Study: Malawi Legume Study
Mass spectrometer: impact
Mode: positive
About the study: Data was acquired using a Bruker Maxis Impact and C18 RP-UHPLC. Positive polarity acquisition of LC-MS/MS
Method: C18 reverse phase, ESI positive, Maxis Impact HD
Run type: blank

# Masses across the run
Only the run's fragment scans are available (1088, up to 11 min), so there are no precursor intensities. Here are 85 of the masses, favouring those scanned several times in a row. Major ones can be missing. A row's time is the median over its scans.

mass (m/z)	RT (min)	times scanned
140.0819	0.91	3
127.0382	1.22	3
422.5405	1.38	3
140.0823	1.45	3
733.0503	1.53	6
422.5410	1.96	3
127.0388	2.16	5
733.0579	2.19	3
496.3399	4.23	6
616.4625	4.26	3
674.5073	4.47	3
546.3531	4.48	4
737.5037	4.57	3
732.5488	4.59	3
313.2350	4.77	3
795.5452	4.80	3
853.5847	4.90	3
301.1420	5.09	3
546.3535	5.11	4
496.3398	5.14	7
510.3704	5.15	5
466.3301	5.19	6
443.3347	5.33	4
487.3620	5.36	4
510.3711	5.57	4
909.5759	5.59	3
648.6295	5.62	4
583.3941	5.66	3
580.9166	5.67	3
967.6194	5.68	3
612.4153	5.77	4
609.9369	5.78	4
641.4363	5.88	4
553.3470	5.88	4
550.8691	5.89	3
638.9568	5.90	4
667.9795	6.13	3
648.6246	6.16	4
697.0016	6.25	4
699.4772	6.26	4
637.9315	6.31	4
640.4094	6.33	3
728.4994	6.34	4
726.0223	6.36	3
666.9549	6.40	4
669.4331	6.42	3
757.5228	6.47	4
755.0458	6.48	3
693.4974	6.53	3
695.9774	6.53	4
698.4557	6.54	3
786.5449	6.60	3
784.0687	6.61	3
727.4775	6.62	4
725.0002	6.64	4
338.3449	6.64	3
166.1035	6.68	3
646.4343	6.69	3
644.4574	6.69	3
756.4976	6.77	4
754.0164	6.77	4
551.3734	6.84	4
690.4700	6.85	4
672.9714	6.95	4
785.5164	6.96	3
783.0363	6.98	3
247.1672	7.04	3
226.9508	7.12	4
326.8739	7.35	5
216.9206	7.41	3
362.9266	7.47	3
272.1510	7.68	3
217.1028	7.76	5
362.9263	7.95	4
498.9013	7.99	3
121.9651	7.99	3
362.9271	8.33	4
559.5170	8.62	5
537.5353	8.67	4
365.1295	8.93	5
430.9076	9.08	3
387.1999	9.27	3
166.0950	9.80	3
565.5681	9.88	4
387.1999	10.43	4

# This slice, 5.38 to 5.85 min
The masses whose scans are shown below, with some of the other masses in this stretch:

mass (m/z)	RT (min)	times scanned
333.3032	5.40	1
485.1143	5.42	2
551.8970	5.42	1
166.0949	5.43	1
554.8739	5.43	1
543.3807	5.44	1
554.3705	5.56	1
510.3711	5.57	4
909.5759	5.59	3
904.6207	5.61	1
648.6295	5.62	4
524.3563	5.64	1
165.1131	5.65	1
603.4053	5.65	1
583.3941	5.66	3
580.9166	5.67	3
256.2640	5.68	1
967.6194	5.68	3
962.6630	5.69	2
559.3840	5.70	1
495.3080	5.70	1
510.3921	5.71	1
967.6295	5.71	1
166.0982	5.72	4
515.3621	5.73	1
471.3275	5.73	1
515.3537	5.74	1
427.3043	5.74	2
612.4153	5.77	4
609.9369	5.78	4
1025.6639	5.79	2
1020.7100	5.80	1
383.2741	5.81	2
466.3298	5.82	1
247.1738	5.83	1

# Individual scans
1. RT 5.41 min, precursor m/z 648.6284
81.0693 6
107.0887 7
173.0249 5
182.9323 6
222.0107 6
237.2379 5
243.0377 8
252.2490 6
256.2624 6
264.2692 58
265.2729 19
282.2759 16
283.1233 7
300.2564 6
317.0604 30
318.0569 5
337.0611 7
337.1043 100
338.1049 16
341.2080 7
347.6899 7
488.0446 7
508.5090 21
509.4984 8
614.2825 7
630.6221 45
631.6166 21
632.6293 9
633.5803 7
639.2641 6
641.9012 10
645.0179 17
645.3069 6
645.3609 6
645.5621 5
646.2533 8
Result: Composition C42H82NO3+; not identified further.

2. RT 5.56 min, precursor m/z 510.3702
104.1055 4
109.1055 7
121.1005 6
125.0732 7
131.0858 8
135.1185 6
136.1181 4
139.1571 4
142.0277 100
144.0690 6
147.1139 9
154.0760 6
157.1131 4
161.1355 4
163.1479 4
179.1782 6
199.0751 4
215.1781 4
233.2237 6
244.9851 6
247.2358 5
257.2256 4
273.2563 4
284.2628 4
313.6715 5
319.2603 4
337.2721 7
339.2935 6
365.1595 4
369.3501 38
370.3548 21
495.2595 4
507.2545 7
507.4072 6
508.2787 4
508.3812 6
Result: Likely CC(C)CCCC(C)C1CCC2C3CC=C4CC(OP(=O)(O)OCCN)CCC4(C)C3CCC12C or a close isomer (C29H52NO4P, [M+H]+). (p = 0.73). Likely class: Steroids and steroid derivatives.
Ranked candidates:
  42% CC(C)CCCC(C)C1CCC2C3CC=C4CC(OP(=O)(O)OCCN)CCC4(C)C3CCC12C as [M+H]+
  5% CC(C)CCCC(C)C1CCC2C3CC=C4CC(OP5(=O)OCCO5)CCC4(C)C3CCC12C as [M+NH4]+
  53% other
Fragment ions:
  121.1005: C9H13+
  131.0858: C10H11+
  163.1479: C12H19+
  179.1782: C13H23+
  215.1781: C16H23+
  257.2256: C19H29+
  273.2563: C20H33+
  369.3501: C27H45+ loss of C2H8NO4P

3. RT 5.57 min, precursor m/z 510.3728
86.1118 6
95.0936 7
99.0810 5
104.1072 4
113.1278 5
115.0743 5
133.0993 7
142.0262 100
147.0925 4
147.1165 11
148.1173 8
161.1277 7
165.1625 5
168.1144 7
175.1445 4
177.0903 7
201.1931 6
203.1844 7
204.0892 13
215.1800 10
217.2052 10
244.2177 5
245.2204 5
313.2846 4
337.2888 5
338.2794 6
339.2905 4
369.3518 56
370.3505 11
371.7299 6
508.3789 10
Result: Likely CC(C)CCCC(C)C1CCC2C3CC=C4CC(OP(=O)(O)OCCN)CCC4(C)C3CCC12C or a close isomer (C29H52NO4P, [M+H]+). (p = 0.75). Likely class: Steroids and steroid derivatives.
Ranked candidates for C29H52NO4P [M+H]+:
  43% CC(C)CCCC(C)C1CCC2C3CC=C4CC(OP(=O)(O)OCCN)CCC4(C)C3CCC12C
  57% other
Fragment ions:
  99.0810: C6H11O+
  104.1072: C5H14NO+
  142.0262: C2H9NO4P+
  147.1165: C11H15+
  215.1800: C16H23+
  337.2888: C18H42O3P+ loss of C11H11NO
  338.2794: C17H41NO3P+ loss of C12H12O
  369.3518: C27H45+ loss of C2H8NO4P

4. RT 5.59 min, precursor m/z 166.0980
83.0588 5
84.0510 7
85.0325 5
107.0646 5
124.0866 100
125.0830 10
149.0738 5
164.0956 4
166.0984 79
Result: Precursor loses C2H2O to 124.0866. Formula candidates: C8H12N3O+, score 0.89. Top candidate: [M+H]+ of C8H11N3O.

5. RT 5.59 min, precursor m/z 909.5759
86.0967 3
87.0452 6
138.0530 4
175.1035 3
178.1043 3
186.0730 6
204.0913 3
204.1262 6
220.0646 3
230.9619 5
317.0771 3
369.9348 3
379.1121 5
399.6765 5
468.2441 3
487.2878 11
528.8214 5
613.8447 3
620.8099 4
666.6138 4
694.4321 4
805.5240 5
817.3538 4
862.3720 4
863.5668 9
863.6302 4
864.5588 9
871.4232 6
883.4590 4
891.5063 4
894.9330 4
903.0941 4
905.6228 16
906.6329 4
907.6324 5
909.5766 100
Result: Precursor loses CH3NO to 864.5588, CH2O2 to 863.5668. Small ions: 87.0452 C4H7O2+, 86.0967 C5H12N+. Possible markers: 86.0967 (leucine or isoleucine immonium).

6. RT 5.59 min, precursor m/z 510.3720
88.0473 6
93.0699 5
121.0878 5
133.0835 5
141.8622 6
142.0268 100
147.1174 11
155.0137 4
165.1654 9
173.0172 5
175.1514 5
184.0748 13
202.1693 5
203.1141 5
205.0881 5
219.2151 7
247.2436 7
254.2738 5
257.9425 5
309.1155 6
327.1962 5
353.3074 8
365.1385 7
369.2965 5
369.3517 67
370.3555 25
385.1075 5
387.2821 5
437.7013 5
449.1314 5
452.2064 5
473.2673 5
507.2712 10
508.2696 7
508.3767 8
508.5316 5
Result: Ion formula probably C29H53NO4P+. (p = 0.58). Likely class: Steroids and steroid derivatives.
Fragment ions:
  93.0699: C7H9+
  142.0268: C2H9NO4P+
  147.1174: C11H15+
  247.2436: C18H31+
  369.3517: C27H45+ loss of C2H8NO4P

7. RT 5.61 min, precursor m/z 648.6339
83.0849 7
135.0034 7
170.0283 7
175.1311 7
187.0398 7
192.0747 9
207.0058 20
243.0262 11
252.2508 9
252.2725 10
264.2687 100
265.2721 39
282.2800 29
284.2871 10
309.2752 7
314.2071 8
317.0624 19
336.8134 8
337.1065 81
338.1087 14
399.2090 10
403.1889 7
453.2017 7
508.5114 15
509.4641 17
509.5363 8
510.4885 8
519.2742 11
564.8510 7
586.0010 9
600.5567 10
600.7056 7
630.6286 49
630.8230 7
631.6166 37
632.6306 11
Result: Composition C42H82NO3+; not identified further. A better scan would help confirm this.

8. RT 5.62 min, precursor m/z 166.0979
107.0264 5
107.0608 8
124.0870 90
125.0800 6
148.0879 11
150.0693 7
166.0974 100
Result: C8H12N3O+; most likely C8H11N3O as [M+H]+. No structure assigned. (p = 0.83).
Ranked candidates for C8H11N3O [M+H]+:
  6% N-(2,4-diaminophenyl)acetamide, CC(=O)Nc1ccc(N)cc1N
  5% CC(=O)Nc1ccc(C)c(N)n1 (in silico)
  4% CC(=O)Nc1nc(N)ccc1C (in silico)
  4% CC(=O)Nc1cc(C)cc(N)n1 (in silico)
  81% other
Fragment ions:
  107.0608: C6H7N2+ loss of C2H5NO
  124.0870: C6H10N3+ loss of C2H2O
  148.0879: C8H10N3+ loss of H2O
  166.0974: C8H12N3O+ precursor

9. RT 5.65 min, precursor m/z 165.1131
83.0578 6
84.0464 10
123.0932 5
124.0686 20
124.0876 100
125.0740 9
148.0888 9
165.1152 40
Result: Ion formula probably C8H13N4+. This ion alone may not settle the call. (p = 0.64).
Fragment ions:
  124.0876: C6H10N3+ loss of C2H3N
  165.1152: C8H13N4+ precursor

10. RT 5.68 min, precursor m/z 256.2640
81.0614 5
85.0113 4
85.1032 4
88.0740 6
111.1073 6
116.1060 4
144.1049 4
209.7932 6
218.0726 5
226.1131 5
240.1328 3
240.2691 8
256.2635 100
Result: C16H34NO+; most likely C16H33NO as [M+H]+. No structure assigned.

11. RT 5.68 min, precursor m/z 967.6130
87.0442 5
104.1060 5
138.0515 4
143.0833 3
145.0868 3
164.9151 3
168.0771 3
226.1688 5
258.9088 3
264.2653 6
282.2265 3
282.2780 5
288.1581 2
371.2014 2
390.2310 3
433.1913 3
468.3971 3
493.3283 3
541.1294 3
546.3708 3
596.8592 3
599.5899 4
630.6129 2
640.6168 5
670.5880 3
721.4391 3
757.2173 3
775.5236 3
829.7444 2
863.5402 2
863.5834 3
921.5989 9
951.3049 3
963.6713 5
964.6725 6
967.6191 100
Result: Small ions: 104.1060 C5H14NO+, 87.0442 C4H7O2+. Possible markers: 104.1060 (choline).

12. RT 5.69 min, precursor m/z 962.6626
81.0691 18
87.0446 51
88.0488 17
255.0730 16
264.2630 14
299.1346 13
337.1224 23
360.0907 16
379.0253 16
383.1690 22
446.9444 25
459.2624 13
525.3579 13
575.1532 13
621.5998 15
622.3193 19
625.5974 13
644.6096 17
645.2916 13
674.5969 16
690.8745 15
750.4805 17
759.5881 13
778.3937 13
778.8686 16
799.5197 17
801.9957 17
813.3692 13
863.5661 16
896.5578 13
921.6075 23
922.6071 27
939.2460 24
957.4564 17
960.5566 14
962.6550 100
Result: Precursor loses C8H13NO5 to 759.5881. Small ions: 87.0446 C4H7O2+.

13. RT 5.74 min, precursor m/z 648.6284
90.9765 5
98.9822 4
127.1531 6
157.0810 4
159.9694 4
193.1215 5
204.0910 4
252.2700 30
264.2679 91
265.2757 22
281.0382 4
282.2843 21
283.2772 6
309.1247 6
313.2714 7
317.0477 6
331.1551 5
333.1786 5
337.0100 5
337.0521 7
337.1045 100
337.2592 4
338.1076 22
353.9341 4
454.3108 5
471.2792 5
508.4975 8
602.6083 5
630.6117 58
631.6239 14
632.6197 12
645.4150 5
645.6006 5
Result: Composition C42H82NO3+; not identified further. A better scan would help confirm this.

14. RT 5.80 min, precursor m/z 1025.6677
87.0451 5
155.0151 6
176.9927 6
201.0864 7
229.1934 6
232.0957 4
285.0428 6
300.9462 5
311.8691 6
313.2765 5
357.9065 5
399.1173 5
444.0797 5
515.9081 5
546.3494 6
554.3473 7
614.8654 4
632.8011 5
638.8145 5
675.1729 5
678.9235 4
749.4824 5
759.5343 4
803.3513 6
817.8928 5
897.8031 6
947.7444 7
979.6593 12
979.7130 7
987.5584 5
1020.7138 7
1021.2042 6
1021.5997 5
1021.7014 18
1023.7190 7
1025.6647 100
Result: Precursor loses CH2O2 to 979.6593. Small ions: 87.0451 C4H7O2+.

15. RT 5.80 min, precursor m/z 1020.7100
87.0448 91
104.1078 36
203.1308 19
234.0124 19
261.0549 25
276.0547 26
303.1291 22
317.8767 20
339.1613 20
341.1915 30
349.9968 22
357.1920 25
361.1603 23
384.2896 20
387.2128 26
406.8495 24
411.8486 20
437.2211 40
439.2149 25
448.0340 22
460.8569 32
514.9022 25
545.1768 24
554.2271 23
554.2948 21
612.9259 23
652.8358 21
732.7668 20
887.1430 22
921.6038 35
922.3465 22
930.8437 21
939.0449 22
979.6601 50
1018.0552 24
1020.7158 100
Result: Small ions: 104.1078 C5H14NO+, 87.0448 C4H7O2+. Possible markers: 104.1078 (choline).

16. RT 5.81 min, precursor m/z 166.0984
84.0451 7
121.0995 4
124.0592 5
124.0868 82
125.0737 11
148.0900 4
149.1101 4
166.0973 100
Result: Ion formula probably C8H12N3O+. A better scan would help confirm this. (p = 0.57).
Fragment ions:
  84.0451: C4H6NO+ loss of C4H6N2
  124.0868: C6H10N3+ loss of C2H2O
  166.0973: C8H12N3O+ precursor

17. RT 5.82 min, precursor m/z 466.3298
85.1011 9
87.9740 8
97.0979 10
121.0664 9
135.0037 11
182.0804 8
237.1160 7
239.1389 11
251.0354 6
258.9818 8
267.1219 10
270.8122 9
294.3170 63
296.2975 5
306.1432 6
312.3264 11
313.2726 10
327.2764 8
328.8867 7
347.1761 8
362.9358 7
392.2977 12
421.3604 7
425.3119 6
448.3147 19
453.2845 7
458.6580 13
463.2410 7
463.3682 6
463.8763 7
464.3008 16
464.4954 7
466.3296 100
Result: Ion formula probably C23H49NO6P+.

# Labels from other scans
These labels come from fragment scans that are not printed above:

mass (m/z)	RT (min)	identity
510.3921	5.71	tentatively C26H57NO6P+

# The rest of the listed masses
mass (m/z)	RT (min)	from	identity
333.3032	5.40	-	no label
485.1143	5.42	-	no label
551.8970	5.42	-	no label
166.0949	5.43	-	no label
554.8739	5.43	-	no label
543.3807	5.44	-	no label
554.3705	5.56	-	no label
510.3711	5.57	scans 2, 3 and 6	likely CC(C)CCCC(C)C1CCC2C3CC=C4CC(OP(=O)(O)OCCN)CCC4(C)C3CCC12C or an isomer, C29H52NO4P [M+H]+
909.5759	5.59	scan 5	no label
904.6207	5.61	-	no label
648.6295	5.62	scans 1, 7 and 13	probably C42H82NO3+
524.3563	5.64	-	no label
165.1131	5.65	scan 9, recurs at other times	tentatively C8H13N4+ (perhaps background, or a peak's tail)
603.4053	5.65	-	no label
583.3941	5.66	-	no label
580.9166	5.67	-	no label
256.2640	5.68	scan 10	probably C16H33NO [M+H]+
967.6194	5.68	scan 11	no label
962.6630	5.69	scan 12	no label
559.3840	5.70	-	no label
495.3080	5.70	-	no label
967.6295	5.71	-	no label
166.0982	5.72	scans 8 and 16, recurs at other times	probably C8H11N3O [M+H]+ (perhaps background, or a peak's tail)
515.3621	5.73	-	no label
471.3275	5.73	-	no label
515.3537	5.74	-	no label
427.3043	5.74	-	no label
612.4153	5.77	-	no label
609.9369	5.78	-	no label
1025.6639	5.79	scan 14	no label
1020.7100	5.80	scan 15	no label
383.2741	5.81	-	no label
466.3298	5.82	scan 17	tentatively C23H49NO6P+
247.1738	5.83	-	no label